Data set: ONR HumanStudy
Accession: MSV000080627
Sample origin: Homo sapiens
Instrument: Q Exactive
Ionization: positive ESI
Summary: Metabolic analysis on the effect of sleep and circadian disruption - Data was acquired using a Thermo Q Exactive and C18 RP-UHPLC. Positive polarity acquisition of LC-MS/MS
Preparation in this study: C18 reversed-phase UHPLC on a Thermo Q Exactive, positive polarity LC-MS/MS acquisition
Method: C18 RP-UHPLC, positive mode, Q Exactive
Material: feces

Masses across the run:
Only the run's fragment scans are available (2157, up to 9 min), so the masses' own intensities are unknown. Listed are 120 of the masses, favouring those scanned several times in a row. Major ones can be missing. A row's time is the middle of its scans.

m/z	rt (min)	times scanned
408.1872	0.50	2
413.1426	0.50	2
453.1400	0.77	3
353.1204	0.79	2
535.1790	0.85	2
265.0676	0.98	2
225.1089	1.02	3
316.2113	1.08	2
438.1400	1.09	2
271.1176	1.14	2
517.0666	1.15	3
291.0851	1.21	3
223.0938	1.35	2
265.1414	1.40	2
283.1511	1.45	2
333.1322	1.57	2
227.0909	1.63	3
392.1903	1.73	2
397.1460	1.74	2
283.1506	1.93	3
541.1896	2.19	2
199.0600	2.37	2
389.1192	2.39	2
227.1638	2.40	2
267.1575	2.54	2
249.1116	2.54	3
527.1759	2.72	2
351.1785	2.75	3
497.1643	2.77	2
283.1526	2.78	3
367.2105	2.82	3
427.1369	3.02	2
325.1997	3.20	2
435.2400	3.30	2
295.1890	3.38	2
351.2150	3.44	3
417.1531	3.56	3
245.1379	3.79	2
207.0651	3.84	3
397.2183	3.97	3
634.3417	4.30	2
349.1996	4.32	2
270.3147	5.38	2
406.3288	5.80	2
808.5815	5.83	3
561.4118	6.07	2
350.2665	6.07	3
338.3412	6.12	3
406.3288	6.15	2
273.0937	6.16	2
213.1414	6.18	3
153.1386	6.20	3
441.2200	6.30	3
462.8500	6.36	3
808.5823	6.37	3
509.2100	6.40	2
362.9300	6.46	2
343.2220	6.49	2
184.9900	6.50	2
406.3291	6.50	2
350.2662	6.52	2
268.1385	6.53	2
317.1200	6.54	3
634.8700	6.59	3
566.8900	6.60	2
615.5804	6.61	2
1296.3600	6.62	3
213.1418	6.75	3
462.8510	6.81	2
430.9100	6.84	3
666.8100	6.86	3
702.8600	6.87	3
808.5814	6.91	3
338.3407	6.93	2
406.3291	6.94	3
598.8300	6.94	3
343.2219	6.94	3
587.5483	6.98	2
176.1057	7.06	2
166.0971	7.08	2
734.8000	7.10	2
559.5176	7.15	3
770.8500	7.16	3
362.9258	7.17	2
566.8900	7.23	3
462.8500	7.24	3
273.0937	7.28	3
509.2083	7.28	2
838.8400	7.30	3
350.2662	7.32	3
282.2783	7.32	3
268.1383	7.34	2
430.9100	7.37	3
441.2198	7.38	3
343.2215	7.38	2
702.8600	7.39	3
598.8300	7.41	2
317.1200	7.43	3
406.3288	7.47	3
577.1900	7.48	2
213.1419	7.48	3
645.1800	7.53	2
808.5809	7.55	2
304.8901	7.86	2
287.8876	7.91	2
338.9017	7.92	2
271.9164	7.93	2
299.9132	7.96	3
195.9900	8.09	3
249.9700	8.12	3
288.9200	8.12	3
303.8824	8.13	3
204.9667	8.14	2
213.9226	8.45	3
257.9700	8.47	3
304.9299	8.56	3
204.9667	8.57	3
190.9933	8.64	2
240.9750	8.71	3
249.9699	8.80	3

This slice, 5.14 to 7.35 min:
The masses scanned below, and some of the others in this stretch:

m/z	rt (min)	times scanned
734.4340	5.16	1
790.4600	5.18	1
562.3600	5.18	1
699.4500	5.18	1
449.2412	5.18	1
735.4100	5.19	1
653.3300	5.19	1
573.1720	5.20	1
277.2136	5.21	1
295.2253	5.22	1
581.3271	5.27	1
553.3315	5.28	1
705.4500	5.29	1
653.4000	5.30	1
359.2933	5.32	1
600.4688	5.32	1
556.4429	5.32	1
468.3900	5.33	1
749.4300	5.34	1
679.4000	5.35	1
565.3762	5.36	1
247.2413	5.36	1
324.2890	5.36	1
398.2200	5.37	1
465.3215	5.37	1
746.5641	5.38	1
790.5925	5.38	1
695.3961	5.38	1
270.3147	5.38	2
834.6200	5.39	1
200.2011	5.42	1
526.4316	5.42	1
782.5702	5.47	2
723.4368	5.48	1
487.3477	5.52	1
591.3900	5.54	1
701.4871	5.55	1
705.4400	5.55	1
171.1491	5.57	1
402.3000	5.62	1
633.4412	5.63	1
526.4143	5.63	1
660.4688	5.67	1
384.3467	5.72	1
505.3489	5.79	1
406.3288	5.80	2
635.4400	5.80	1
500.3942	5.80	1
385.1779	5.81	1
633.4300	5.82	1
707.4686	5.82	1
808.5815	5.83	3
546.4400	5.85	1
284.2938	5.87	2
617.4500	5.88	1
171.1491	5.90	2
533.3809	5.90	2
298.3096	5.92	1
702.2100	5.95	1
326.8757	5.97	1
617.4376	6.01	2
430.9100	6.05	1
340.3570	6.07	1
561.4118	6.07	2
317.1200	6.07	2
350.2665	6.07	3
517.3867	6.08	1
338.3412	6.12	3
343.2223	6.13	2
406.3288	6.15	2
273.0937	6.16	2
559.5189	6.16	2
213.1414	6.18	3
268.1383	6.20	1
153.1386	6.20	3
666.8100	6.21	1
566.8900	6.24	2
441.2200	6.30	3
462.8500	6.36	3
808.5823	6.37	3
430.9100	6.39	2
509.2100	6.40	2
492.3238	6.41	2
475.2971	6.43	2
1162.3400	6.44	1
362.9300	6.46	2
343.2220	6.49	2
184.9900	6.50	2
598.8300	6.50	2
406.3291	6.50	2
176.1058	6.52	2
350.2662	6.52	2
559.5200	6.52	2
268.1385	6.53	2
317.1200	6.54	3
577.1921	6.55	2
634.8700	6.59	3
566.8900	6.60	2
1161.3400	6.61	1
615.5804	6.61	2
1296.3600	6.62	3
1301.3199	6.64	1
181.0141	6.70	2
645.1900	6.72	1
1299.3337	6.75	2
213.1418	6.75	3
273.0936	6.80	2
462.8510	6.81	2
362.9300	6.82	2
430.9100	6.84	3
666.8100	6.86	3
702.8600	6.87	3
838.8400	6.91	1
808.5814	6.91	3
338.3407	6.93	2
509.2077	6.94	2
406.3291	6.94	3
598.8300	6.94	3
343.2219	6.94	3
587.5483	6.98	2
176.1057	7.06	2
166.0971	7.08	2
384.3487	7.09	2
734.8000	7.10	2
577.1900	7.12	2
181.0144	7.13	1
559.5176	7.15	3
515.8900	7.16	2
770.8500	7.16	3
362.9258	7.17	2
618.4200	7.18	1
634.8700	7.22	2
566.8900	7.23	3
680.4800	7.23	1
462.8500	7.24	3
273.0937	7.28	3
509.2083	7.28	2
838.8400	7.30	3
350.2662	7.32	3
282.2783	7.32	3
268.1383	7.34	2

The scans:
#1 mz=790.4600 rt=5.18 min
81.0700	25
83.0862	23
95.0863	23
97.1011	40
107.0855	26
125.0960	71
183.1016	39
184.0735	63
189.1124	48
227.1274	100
Fragments with one fitting formula: 107.0855 C8H11+, 97.1011 C7H13+, 95.0863 C7H11+, 83.0862 C6H11+, 81.0700 C6H9+.

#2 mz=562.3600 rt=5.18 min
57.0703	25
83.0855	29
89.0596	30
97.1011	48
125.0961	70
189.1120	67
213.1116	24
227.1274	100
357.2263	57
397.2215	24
Best ion formula, uncertain: C28H52NO10+.
Peak formulas, by exact mass:
- 357.2263 = C19H33O6+
- 227.1274 = C12H19O4+
- 213.1116 = C11H17O4+
- 189.1120 = C9H17O4+
- 125.0961 = C8H13O+
- 97.1011 = C7H13+
- 89.0596 = C4H9O2+
- 83.0855 = C6H11+
- 57.0703 = C4H9+

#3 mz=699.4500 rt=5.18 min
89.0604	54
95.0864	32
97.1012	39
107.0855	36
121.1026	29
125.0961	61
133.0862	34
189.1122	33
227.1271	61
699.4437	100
Fragments with one fitting formula: 107.0855 C8H11+, 97.1012 C7H13+, 95.0864 C7H11+, 89.0604 C4H9O2+. Often a marker: 89.0604 (polyethylene glycol unit); isomers are possible.

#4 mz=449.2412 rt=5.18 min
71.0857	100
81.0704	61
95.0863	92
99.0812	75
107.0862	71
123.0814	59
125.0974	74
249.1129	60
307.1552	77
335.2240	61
Fragments with one fitting formula: 125.0974 C8H13O+, 123.0814 C8H11O+, 107.0862 C8H11+, 95.0863 C7H11+, 81.0704 C6H9+, 71.0857 C5H11+. Tentative formulas, best first: C27H33N2O4+, score 0.10.

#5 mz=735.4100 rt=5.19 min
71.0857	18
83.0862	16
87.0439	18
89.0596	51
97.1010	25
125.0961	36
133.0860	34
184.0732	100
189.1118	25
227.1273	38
Fragments with one fitting formula: 97.1010 C7H13+, 89.0596 C4H9O2+, 87.0439 C4H7O2+, 83.0862 C6H11+, 71.0857 C5H11+. Often a marker: 89.0596 (polyethylene glycol unit); isomers are possible.

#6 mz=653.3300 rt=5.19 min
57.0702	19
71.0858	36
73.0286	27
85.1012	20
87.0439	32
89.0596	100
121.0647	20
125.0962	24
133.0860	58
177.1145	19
Fragments with one fitting formula: 89.0596 C4H9O2+, 87.0439 C4H7O2+, 85.1012 C6H13+, 73.0286 C3H5O2+, 71.0858 C5H11+, 57.0702 C4H9+. Often a marker: 89.0596 (polyethylene glycol unit); isomers are possible.

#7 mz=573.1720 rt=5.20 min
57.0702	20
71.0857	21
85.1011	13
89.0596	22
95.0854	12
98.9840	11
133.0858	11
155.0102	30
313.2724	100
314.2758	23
Ion C30H30NaO10+, likely [M+Na]+ of C30H30O10; structure open. Another ion of the same compound would help confirm this. Confidence 0.81.
Peak formulas, by exact mass:
- 133.0858 = C6H13O3+
- 95.0854 = C7H11+
- 89.0596 = C4H9O2+
- 85.1011 = C6H13+
- 71.0857 = C5H11+
- 57.0702 = C4H9+

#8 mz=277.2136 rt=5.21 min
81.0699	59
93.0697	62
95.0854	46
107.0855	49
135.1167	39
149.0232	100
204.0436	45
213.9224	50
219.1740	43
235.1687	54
Fragments with one fitting formula: 135.1167 C10H15+, 107.0855 C8H11+, 95.0854 C7H11+, 93.0697 C7H9+, 81.0699 C6H9+.

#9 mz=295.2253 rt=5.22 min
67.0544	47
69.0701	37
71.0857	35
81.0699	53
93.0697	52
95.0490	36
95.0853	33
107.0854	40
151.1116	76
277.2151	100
Ion C18H31O3+, likely [M+H]+ of C18H30O3; structure open. Confidence 0.99. Likely class: Fatty Acyls.
Peak formulas, by exact mass:
- 277.2151 = C18H29O2+ loss of H2O
- 151.1116 = C10H15O+
- 107.0854 = C8H11+
- 95.0853 = C7H11+
- 95.0490 = C6H7O+
- 93.0697 = C7H9+
- 81.0699 = C6H9+
- 71.0857 = C5H11+
- 69.0701 = C5H9+
- 67.0544 = C5H7+

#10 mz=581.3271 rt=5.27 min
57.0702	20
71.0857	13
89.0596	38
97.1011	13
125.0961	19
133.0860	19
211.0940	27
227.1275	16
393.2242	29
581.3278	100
Best ion formula, uncertain: C29H50NaO10+.
Peak formulas, by exact mass:
- 581.3278 = C29H50NaO10+ precursor
- 227.1275 = C12H19O4+
- 211.0940 = C9H16NaO4+
- 133.0860 = C6H13O3+
- 125.0961 = C8H13O+
- 97.1011 = C7H13+
- 89.0596 = C4H9O2+
- 71.0857 = C5H11+
- 57.0702 = C4H9+

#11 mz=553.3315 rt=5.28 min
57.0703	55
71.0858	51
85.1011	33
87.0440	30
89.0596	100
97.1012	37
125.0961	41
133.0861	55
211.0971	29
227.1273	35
Best ion formula, uncertain: C28H50NaO9+.
Peak formulas, by exact mass:
- 211.0971 = C11H15O4+
- 133.0861 = C6H13O3+
- 125.0961 = C8H13O+
- 97.1012 = C7H13+
- 89.0596 = C4H9O2+
- 87.0440 = C4H7O2+
- 85.1011 = C6H13+
- 71.0858 = C5H11+
- 57.0703 = C4H9+

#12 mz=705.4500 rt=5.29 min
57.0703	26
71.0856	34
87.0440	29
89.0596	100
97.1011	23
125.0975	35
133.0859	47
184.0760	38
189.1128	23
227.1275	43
Fragments with one fitting formula: 97.1011 C7H13+, 89.0596 C4H9O2+, 87.0440 C4H7O2+, 71.0856 C5H11+, 57.0703 C4H9+. Often a marker: 89.0596 (polyethylene glycol unit); isomers are possible.

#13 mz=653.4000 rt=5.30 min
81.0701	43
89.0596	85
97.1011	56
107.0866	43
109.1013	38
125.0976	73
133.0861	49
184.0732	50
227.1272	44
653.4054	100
Fragments with one fitting formula: 109.1013 C8H13+, 107.0866 C8H11+, 97.1011 C7H13+, 89.0596 C4H9O2+, 81.0701 C6H9+. Often a marker: 89.0596 (polyethylene glycol unit); isomers are possible.

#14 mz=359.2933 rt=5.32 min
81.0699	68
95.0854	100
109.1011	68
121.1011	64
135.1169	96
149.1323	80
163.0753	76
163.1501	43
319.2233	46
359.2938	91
Lithocholic acid, C24H40O3, [M+H-H2O]+, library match (level 2). SMILES CC(CCC(=O)O)C1CCC2C3CCC4CC(O)CCC4(C)C3CCC12C. Class: Lipids and lipid-like molecules / Steroids and steroid derivatives.
Peak formulas, by exact mass:
- 359.2938 = C24H39O2+ precursor
- 149.1323 = C11H17+
- 135.1169 = C10H15+
- 121.1011 = C9H13+
- 109.1011 = C8H13+
- 95.0854 = C7H11+
- 81.0699 = C6H9+

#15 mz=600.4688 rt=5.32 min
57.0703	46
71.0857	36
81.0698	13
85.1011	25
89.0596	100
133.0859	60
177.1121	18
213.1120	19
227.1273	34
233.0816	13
Likely Polidocanol, CCCCCCCCCCCCOCCOCCOCCOCCOCCOCCOCCOCCOCCO or a close isomer (C30H62O10, [M+NH4]+). Confidence 0.86. Likely class: Organooxygen compounds.
Peak formulas, by exact mass:
- 227.1273 = C12H19O4+
- 213.1120 = C11H17O4+
- 177.1121 = C8H17O4+
- 133.0859 = C6H13O3+
- 89.0596 = C4H9O2+
- 85.1011 = C6H13+
- 81.0698 = C6H9+
- 71.0857 = C5H11+
- 57.0703 = C4H9+

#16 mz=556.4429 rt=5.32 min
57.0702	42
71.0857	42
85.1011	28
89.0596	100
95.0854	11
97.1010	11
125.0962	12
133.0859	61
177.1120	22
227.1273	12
Likely Octaethylene glycol monododecyl ether, CCCCCCCCCCCCOCCOCCOCCOCCOCCOCCOCCOCCO or a close isomer (C28H58O9, [M+NH4]+). Confidence 0.71.
Peak formulas, by exact mass:
- 227.1273 = C12H19O4+
- 177.1120 = C8H17O4+
- 133.0859 = C6H13O3+
- 125.0962 = C8H13O+
- 97.1010 = C7H13+
- 95.0854 = C7H11+
- 89.0596 = C4H9O2+
- 85.1011 = C6H13+
- 71.0857 = C5H11+
- 57.0702 = C4H9+

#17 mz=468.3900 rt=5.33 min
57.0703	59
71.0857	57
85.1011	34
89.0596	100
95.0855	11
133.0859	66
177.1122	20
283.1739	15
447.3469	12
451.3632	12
Tentatively Hexaethylene glycol monododecyl ether, CCCCCCCCCCCCOCCOCCOCCOCCOCCOCCO or a related isomer (C24H50O7, [M+NH4]+). Confidence 0.55. Likely class: Organooxygen compounds.
Peak formulas, by exact mass:
- 451.3632 = C24H51O7+ loss of NH3
- 283.1739 = C12H27O7+
- 95.0855 = C7H11+
- 85.1011 = C6H13+
- 71.0857 = C5H11+
- 57.0703 = C4H9+

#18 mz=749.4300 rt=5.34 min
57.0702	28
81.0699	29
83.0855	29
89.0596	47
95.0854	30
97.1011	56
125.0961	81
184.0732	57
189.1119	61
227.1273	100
Fragments with one fitting formula: 97.1011 C7H13+, 95.0854 C7H11+, 89.0596 C4H9O2+, 83.0855 C6H11+, 81.0699 C6H9+, 57.0702 C4H9+. Often a marker: 89.0596 (polyethylene glycol unit); isomers are possible.

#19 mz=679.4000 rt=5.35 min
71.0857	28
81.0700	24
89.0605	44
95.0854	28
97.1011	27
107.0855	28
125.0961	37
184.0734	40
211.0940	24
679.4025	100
Fragments with one fitting formula: 107.0855 C8H11+, 97.1011 C7H13+, 95.0854 C7H11+, 89.0605 C4H9O2+, 81.0700 C6H9+, 71.0857 C5H11+. Often a marker: 89.0605 (polyethylene glycol unit); isomers are possible.

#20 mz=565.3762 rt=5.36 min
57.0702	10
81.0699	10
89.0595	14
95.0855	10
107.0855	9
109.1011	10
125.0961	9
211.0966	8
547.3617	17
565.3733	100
Tentative formulas, best first: C32H53O8+, score 0.53. Under C32H53O8+: peaks explained: 547.3617 C32H51O7+, 211.0966 C11H15O4+, 125.0961 C8H13O+, 109.1011 C8H13+, 107.0855 C8H11+, 95.0855 C7H11+, 81.0699 C6H9+, 57.0702 C4H9+.

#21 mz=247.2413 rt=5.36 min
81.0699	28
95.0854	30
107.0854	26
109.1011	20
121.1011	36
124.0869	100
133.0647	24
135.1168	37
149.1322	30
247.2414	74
Ion formula C18H31+; adduct and structure open. Confidence 1.00.
Possible structures (probability):
- octadeca-7,9,12-trien-6-ol, CCCCCC=CCC=CC=CC(O)CCCCC as [M+H-H2O]+, p=0.16
- octadeca-9,12,15-trien-8-ol, CCC=CCC=CCC=CC(O)CCCCCCC as [M+H-H2O]+, p=0.08
- octadeca-3,6,9,12-tetraene, CCC=CCC=CCC=CCC=CCCCCC as [M+H]+, p=0.06
- other, p=0.70
Peak formulas, by exact mass:
- 247.2414 = C18H31+ precursor
- 149.1322 = C11H17+ loss of C7H14
- 135.1168 = C10H15+
- 121.1011 = C9H13+
- 109.1011 = C8H13+
- 107.0854 = C8H11+
- 95.0854 = C7H11+
- 81.0699 = C6H9+

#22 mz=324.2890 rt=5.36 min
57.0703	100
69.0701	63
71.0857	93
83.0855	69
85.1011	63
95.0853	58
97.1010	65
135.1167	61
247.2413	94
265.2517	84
Level 3: related to FA 18:1 amide, with +C2H2O (+42.0106 Da). Formula C20H37NO2, [M+H]+. Probably an acetyl group added; the site is not known. The scaffold is a hypothesis.
Peak formulas, by exact mass:
- 265.2517 = C18H33O+ loss of C2H5NO
- 247.2413 = C18H31+ loss of C2H7NO2
- 135.1167 = C10H15+
- 97.1010 = C7H13+
- 95.0853 = C7H11+
- 85.1011 = C6H13+
- 83.0855 = C6H11+
- 71.0857 = C5H11+
- 69.0701 = C5H9+
- 57.0703 = C4H9+

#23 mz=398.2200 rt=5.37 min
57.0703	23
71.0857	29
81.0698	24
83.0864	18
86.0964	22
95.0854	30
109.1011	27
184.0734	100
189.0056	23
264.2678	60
Fragments with one fitting formula: 109.1011 C8H13+, 95.0854 C7H11+, 86.0964 C5H12N+, 83.0864 C6H11+, 81.0698 C6H9+, 71.0857 C5H11+, 57.0703 C4H9+.

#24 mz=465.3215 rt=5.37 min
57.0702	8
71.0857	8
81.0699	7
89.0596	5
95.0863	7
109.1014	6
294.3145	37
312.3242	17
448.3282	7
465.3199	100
Fragments with one fitting formula: 109.1014 C8H13+, 95.0863 C7H11+, 89.0596 C4H9O2+, 81.0699 C6H9+, 71.0857 C5H11+, 57.0702 C4H9+.

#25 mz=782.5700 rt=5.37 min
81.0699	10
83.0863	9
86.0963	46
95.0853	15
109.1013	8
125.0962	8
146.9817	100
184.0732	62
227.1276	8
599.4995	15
Ion C42H82NNaO8P+, likely [M+Na]+ of C42H82NO8P; structure open. Confidence 0.72.
Peak formulas, by exact mass:
- 227.1276 = C12H19O4+
- 146.9817 = C2H5NaO4P+
- 125.0962 = C8H13O+
- 109.1013 = C8H13+
- 95.0853 = C7H11+
- 86.0963 = C5H12N+
- 83.0863 = C6H11+
- 81.0699 = C6H9+

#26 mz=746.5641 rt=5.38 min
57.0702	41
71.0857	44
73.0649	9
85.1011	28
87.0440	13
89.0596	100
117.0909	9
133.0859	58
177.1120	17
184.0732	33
Fragments with one fitting formula: 89.0596 C4H9O2+, 87.0440 C4H7O2+, 85.1011 C6H13+, 71.0857 C5H11+, 57.0702 C4H9+. Often a marker: 89.0596 (polyethylene glycol unit); isomers are possible.

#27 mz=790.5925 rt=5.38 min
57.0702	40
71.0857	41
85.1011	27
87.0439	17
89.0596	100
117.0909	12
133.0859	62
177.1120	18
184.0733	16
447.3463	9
Ion C39H84NO14+, likely [M+NH4]+ of C39H80O14; structure open. Confidence 0.89. Likely class: Organooxygen compounds.
Possible structures for C39H80O14 [M+NH4]+ (probability):
- CCCCCCCCCCCCCOCCOCCOCCOCCOCCOCCOCCOCCOCCOCCOCCOCCOCCO, p=0.26
- CC(C)CCCCCCCCCCOCCOCCOCCOCCOCCOCCOCCOCCOCCOCCOCCOCCOCCO, p=0.05
- other, p=0.69
Peak formulas, by exact mass:
- 177.1120 = C8H17O4+
- 133.0859 = C6H13O3+
- 117.0909 = C6H13O2+
- 89.0596 = C4H9O2+
- 87.0439 = C4H7O2+
- 85.1011 = C6H13+
- 71.0857 = C5H11+
- 57.0702 = C4H9+

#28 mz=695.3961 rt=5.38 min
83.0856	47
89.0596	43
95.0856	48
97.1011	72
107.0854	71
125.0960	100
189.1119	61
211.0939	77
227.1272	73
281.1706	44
Fragments with one fitting formula: 107.0854 C8H11+, 97.1011 C7H13+, 95.0856 C7H11+, 89.0596 C4H9O2+, 83.0856 C6H11+. Often a marker: 89.0596 (polyethylene glycol unit); isomers are possible.

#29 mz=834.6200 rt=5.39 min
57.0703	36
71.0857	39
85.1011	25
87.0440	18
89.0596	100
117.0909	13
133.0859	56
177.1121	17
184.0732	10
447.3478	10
Ion C41H88NO15+, likely [M+NH4]+ of C41H84O15; structure open. Confidence 0.82. Likely class: Organooxygen compounds.
Possible structures for C41H84O15 [M+NH4]+ (probability):
- CCCCCCCCCCCCCOCCOCCOCCOCCOCCOCCOCCOCCOCCOCCOCCOCCOCCOCCO, p=0.28
- CC(C)CCCCCCCCCCOCCOCCOCCOCCOCCOCCOCCOCCOCCOCCOCCOCCOCCOCCO, p=0.06
- other, p=0.66
Peak formulas, by exact mass:
- 447.3478 = C28H47O4+
- 177.1121 = C8H17O4+
- 133.0859 = C6H13O3+
- 117.0909 = C6H13O2+
- 89.0596 = C4H9O2+
- 87.0440 = C4H7O2+
- 85.1011 = C6H13+
- 71.0857 = C5H11+
- 57.0703 = C4H9+

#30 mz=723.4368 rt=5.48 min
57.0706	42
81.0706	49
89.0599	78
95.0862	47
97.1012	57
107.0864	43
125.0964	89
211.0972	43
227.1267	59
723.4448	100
Fragments with one fitting formula: 107.0864 C8H11+, 97.1012 C7H13+, 95.0862 C7H11+, 89.0599 C4H9O2+, 81.0706 C6H9+, 57.0706 C4H9+. Often a marker: 89.0599 (polyethylene glycol unit); isomers are possible.

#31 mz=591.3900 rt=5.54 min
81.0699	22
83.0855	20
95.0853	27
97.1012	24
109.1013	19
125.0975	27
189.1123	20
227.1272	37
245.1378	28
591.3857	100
Best ion formula, uncertain: C32H56NaO8+. This spectrum alone may not be enough to confirm it. Confidence 0.59.
Peak formulas, by exact mass:
- 591.3857 = C32H56NaO8+ precursor
- 189.1123 = C9H17O4+
- 109.1013 = C8H13+
- 97.1012 = C7H13+
- 95.0853 = C7H11+
- 83.0855 = C6H11+
- 81.0699 = C6H9+

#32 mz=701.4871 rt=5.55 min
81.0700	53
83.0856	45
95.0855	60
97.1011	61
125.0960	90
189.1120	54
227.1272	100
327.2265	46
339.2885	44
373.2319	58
Fragments with one fitting formula: 97.1011 C7H13+, 95.0855 C7H11+, 83.0856 C6H11+, 81.0700 C6H9+.

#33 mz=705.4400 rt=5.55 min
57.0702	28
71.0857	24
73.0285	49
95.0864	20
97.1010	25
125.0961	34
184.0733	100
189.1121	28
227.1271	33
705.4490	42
Fragments with one fitting formula: 97.1010 C7H13+, 95.0864 C7H11+, 73.0285 C3H5O2+, 71.0857 C5H11+, 57.0702 C4H9+.

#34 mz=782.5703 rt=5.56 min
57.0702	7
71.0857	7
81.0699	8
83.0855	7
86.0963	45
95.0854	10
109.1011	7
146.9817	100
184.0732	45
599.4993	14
Ion C42H82NNaO8P+, likely [M+Na]+ of C42H82NO8P; structure open. Confidence 0.73. Likely class: Glycerophospholipids.
Peak formulas, by exact mass:
- 146.9817 = C2H5NaO4P+
- 109.1011 = C8H13+
- 95.0854 = C7H11+
- 86.0963 = C5H12N+
- 83.0855 = C6H11+
- 81.0699 = C6H9+
- 71.0857 = C5H11+
- 57.0702 = C4H9+

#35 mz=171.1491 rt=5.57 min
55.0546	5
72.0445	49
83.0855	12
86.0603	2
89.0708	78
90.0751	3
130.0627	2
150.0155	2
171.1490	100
Ion C9H19N2O+, likely [M+H]+ of C9H18N2O; structure open. Confidence 0.89.
Possible structures for C9H18N2O [M+H]+ (probability):
- 3-Cyclohexyl-1,1-dimethylurea, CN(C)C(=O)NC1CCCCC1, p=0.28
- other, p=0.72
Peak formulas, by exact mass:
- 171.1490 = C9H19N2O+ precursor
- 89.0708 = C3H9N2O+ loss of C6H10
- 83.0855 = C6H11+ loss of C3H8N2O
- 72.0445 = C3H6NO+ loss of C6H13N
- 55.0546 = C4H7+

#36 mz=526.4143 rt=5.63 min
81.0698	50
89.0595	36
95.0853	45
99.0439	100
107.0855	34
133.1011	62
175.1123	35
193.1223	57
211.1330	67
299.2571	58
Ion formula C30H56NO6+; adduct and structure open. Confidence 0.94.
Peak formulas, by exact mass:
- 299.2571 = C18H35O3+
- 211.1330 = C12H19O3+
- 193.1223 = C12H17O2+
- 175.1123 = C12H15O+
- 133.1011 = C10H13+
- 107.0855 = C8H11+
- 99.0439 = C5H7O2+
- 95.0853 = C7H11+
- 81.0698 = C6H9+

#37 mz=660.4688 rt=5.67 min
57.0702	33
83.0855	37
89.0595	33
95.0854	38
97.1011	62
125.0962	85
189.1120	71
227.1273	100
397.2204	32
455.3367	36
Ion C35H66NO10+, likely [M+NH4]+ of C35H62O10; structure open. Confidence 0.95.
Peak formulas, by exact mass:
- 455.3367 = C26H47O6+
- 227.1273 = C12H19O4+
- 189.1120 = C9H17O4+
- 125.0962 = C8H13O+
- 97.1011 = C7H13+
- 95.0854 = C7H11+
- 83.0855 = C6H11+
- 57.0702 = C4H9+

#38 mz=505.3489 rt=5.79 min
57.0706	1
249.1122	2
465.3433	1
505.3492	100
Ion C28H50NaO6+, likely [M+Na]+ of C28H50O6; structure open. A better scan would help confirm this. Confidence 0.89.
Peak formulas, by exact mass:
- 505.3492 = C28H50NaO6+ precursor
- 249.1122 = C14H17O4+
- 57.0706 = C4H9+

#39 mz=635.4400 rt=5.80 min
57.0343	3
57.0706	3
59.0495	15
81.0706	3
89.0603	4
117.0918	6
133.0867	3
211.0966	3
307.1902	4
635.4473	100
Fragments with one fitting formula: 89.0603 C4H9O2+, 81.0706 C6H9+, 59.0495 C3H7O+, 57.0706 C4H9+, 57.0343 C3H5O+. Often a marker: 89.0603 (polyethylene glycol unit); isomers are possible.

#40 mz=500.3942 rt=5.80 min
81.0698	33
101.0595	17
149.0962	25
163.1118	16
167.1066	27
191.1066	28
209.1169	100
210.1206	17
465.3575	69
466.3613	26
Appears at about the same time as scan 38, and together they fit one molecule, C28H50O6, as [M+Na]+ there and [M+NH4]+ here. So this ion is probably C28H54NO6+.
Peak formulas, by exact mass:
- 465.3575 = C28H49O5+ loss of H2O + NH3
- 209.1169 = C12H17O3+
- 191.1066 = C12H15O2+
- 167.1066 = C10H15O2+
- 163.1118 = C11H15O+
- 149.0962 = C10H13O+
- 101.0595 = C5H9O2+
- 81.0698 = C6H9+

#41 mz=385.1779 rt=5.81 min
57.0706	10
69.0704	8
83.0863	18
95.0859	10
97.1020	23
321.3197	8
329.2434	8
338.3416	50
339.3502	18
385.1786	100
Fragments with one fitting formula: 97.1020 C7H13+, 95.0859 C7H11+, 83.0863 C6H11+, 69.0704 C5H9+, 57.0706 C4H9+.

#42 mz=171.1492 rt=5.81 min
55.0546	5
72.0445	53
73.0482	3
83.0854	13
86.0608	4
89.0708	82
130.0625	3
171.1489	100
Ion C9H19N2O+, likely [M+H]+ of C9H18N2O; structure open. Confidence 0.90.
Possible structures for C9H18N2O [M+H]+ (probability):
- 3-Cyclohexyl-1,1-dimethylurea, CN(C)C(=O)NC1CCCCC1, p=0.28
- other, p=0.72
Peak formulas, by exact mass:
- 171.1489 = C9H19N2O+ precursor
- 89.0708 = C3H9N2O+ loss of C6H10
- 86.0608 = C4H8NO+ loss of C5H11N
- 83.0854 = C6H11+ loss of C3H8N2O
- 72.0445 = C3H6NO+ loss of C6H13N
- 55.0546 = C4H7+

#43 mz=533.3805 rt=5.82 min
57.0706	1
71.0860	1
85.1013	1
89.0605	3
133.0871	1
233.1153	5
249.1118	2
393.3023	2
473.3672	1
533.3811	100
Ion C30H54NaO6+, likely [M+Na]+ of C30H54O6; structure open. Another ion of the same compound would help confirm this. Confidence 0.77.
Peak formulas, by exact mass:
- 533.3811 = C30H54NaO6+ precursor
- 393.3023 = C24H41O4+
- 85.1013 = C6H13+
- 71.0860 = C5H11+
- 57.0706 = C4H9+

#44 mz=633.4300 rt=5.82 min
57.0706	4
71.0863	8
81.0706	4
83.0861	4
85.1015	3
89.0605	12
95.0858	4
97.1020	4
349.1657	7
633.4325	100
Best ion formula, uncertain: C35H62NaO8+. Another ion of the same compound would help confirm this. Confidence 0.68.
Peak formulas, by exact mass:
- 633.4325 = C35H62NaO8+ precursor
- 97.1020 = C7H13+
- 95.0858 = C7H11+
- 85.1015 = C6H13+
- 83.0861 = C6H11+
- 81.0706 = C6H9+
- 71.0863 = C5H11+
- 57.0706 = C4H9+

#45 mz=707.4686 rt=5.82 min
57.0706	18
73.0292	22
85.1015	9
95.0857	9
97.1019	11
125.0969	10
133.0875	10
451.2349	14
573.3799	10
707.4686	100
Fragments with one fitting formula: 125.0969 C8H13O+, 97.1019 C7H13+, 95.0857 C7H11+, 85.1015 C6H13+, 73.0292 C3H5O2+, 57.0706 C4H9+. Tentative formulas, best first: C40H67O10+, score 0.11.

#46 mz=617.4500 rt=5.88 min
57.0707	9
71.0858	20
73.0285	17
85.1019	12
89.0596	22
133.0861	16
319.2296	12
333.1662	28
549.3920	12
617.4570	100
Fragments with one fitting formula: 89.0596 C4H9O2+, 85.1019 C6H13+, 73.0285 C3H5O2+, 71.0858 C5H11+, 57.0707 C4H9+. Often a marker: 89.0596 (polyethylene glycol unit); isomers are possible.

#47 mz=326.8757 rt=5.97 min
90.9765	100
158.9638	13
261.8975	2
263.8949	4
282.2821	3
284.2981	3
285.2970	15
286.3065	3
Likely salt cluster ion: C2H6O6Cl2Na4K+. Confidence 0.97.

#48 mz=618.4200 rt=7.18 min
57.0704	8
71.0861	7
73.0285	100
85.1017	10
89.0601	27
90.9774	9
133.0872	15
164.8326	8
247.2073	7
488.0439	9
Ion C32H60NO10+, likely [M+NH4]+ of C32H56O10; structure open. Confidence 0.84.
Possible structures for C32H56O10 [M+NH4]+ (probability):
- CCCCCCCCCc1ccc(OCCOCCOCCOCCOCCOCCOCCOCCOC=O)cc1 (in silico), p=0.16
- CCCCCCCCCc1ccc(OCCOCCOCCOCCOCCOCCOCCOCCC(=O)O)cc1, p=0.12
- CCCCCCCCCc1ccc(OCCOCCOCCOCCOCCOCCOCCOCC(=O)OC)cc1, p=0.05
- other, p=0.67
Peak formulas, by exact mass:
- 247.2073 = C17H27O+
- 133.0872 = C6H13O3+
- 89.0601 = C4H9O2+
- 85.1017 = C6H13+
- 73.0285 = C3H5O2+
- 71.0861 = C5H11+
- 57.0704 = C4H9+

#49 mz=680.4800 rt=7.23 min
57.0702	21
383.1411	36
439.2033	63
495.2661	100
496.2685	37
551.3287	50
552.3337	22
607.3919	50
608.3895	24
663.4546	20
Ion formula C42H67NO4P+; adduct and structure open. Confidence 0.94. Likely class: Organic phosphoric acids and derivatives.
Peak formulas, by exact mass:
- 663.4546 = C42H64O4P+ loss of NH3
- 608.3895 = C37H55NO4P+ loss of C5H12
- 607.3919 = C38H56O4P+ loss of C4H11N
- 551.3287 = C34H48O4P+
- 495.2661 = C30H40O4P+
- 439.2033 = C26H32O4P+
- 383.1411 = C22H24O4P+
- 57.0702 = C4H9+

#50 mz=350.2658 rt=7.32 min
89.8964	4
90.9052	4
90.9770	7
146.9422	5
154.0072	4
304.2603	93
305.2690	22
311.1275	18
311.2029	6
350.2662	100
Ion formula C19H37NNaO3+; adduct and structure open. Another ion of the same compound would help confirm this. Confidence 0.92.
Peak formulas, by exact mass:
- 350.2662 = C19H37NNaO3+ precursor
- 304.2603 = C18H35NNaO+ loss of CH2O2

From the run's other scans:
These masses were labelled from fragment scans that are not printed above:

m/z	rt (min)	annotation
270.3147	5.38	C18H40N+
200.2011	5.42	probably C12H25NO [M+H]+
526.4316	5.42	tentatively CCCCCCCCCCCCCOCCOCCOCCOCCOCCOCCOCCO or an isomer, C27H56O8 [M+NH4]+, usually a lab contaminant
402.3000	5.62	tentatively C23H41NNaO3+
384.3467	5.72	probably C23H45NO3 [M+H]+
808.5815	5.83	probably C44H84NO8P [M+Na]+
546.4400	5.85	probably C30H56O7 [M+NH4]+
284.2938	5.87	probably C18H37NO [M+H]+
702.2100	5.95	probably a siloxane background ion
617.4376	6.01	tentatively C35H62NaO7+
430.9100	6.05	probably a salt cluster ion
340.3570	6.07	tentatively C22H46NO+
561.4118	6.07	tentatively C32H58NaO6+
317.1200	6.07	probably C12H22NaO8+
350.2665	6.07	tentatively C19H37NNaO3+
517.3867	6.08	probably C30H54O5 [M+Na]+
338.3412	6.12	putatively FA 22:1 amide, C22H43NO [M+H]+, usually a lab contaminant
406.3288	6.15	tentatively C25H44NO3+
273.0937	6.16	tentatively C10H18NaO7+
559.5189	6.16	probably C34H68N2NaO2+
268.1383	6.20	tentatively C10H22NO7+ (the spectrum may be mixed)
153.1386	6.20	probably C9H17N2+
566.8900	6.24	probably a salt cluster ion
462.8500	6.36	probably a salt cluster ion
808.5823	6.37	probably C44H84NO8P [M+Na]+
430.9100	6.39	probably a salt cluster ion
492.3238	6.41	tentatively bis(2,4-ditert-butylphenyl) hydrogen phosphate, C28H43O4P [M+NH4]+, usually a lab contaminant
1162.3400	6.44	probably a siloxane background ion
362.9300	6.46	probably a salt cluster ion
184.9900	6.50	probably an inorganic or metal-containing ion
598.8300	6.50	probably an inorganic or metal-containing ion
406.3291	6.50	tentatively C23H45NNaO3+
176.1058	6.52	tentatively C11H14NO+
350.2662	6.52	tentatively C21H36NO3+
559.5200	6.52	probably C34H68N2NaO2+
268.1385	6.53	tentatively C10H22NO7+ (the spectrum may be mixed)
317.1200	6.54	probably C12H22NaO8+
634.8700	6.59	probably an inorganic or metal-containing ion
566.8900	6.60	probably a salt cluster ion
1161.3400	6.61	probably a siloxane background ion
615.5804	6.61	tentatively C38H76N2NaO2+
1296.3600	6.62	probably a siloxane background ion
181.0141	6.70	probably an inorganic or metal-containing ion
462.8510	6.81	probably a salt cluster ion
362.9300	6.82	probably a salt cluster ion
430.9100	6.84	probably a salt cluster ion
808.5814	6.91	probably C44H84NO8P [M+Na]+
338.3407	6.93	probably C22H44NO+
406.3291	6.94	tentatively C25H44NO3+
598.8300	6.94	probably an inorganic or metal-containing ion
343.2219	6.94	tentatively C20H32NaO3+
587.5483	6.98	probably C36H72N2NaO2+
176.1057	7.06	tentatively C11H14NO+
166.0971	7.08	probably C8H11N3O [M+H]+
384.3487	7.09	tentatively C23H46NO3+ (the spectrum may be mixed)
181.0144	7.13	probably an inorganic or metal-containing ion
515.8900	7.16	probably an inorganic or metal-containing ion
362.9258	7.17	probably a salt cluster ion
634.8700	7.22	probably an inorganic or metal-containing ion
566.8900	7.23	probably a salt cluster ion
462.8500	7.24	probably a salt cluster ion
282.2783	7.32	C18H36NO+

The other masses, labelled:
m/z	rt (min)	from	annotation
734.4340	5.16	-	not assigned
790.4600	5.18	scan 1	not assigned
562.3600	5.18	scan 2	tentatively C28H52NO10+
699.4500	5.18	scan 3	not assigned
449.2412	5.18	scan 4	not assigned
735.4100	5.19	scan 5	not assigned
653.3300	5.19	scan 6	not assigned
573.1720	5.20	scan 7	probably C30H30O10 [M+Na]+
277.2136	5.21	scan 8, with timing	probably [M+H-H2O]+ of the molecule that gives 295.2253 (C18H30O3)
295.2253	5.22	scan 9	probably C18H30O3 [M+H]+
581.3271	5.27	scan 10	tentatively C29H50NaO10+
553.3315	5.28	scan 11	tentatively C28H50NaO9+
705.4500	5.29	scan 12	not assigned
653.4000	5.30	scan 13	not assigned
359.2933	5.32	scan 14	putatively Lithocholic acid, C24H40O3 [M+H-H2O]+
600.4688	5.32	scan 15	likely Polidocanol or an isomer, C30H62O10 [M+NH4]+, usually a lab contaminant
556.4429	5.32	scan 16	likely Octaethylene glycol monododecyl ether or an isomer, C28H58O9 [M+NH4]+, usually a lab contaminant
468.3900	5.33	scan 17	tentatively Hexaethylene glycol monododecyl ether or an isomer, C24H50O7 [M+NH4]+, usually a lab contaminant
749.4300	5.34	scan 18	not assigned
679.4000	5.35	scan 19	not assigned
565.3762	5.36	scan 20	not assigned
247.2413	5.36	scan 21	C18H31+
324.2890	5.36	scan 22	probably C20H37NO2 [M+H]+
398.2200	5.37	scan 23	not assigned
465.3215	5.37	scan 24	not assigned
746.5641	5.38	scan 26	not assigned
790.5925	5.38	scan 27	probably C39H80O14 [M+NH4]+
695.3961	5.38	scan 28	not assigned
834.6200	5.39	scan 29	probably C41H84O15 [M+NH4]+
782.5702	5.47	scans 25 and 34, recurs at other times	probably C42H82NO8P [M+Na]+ (perhaps background, or a peak's tail)
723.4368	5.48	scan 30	not assigned
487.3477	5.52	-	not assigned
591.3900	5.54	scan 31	tentatively C32H56NaO8+
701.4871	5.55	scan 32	not assigned
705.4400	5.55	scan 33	not assigned
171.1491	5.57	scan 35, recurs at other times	probably C9H18N2O [M+H]+ (perhaps background, or a peak's tail)
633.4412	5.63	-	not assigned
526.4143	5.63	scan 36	C30H56NO6+
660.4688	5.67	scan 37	probably C35H62O10 [M+NH4]+
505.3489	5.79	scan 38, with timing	probably [M+Na]+ of the molecule that gives 500.3942 (C28H50O6)
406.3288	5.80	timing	probably [M+Na]+ of the molecule that gives 384.3467 (C23H45NO3)
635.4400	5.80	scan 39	not assigned
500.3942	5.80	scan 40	probably C28H50O6 [M+NH4]+
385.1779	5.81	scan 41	not assigned
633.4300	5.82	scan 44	tentatively C35H62NaO8+
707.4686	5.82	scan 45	not assigned
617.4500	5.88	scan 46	not assigned
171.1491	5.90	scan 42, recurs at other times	probably C9H18N2O [M+H]+ (perhaps background, or a peak's tail)
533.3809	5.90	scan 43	probably C30H54O6 [M+Na]+
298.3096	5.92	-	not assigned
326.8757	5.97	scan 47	probably a salt cluster ion
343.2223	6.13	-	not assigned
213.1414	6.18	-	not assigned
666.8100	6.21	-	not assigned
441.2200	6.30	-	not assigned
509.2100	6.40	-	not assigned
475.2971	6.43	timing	probably [M+H]+ of the molecule that gives 492.3238 (C28H43O4P), usually a lab contaminant
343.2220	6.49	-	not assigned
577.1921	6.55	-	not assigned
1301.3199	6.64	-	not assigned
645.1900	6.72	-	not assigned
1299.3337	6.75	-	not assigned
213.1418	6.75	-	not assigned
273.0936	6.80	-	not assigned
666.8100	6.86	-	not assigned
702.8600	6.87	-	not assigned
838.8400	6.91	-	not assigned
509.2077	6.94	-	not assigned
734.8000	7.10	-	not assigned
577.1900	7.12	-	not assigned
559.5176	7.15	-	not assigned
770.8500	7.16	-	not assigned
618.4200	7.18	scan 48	probably C32H56O10 [M+NH4]+
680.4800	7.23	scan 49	C42H67NO4P+
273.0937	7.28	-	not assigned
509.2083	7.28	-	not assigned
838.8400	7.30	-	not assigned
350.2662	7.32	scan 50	probably C19H37NNaO3+
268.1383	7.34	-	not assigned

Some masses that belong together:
- At 5.22 min, 2 masses probably come from one molecule, C18H30O3: 295.2253 [M+H]+ and 277.2136 [M+H-H2O]+.
- At 5.72 min, 2 masses probably come from one molecule, C23H45NO3: 384.3467 [M+H]+ and 406.3288 [M+Na]+.
- At 5.80 min, 2 masses probably come from one molecule, C28H50O6: 500.3942 [M+NH4]+ and 505.3489 [M+Na]+.
- At 6.41 min, 2 masses probably come from one molecule, tentatively bis(2,4-ditert-butylphenyl) hydrogen phosphate (C28H43O4P), usually a lab contaminant: 492.3238 [M+NH4]+ and 475.2971 [M+H]+.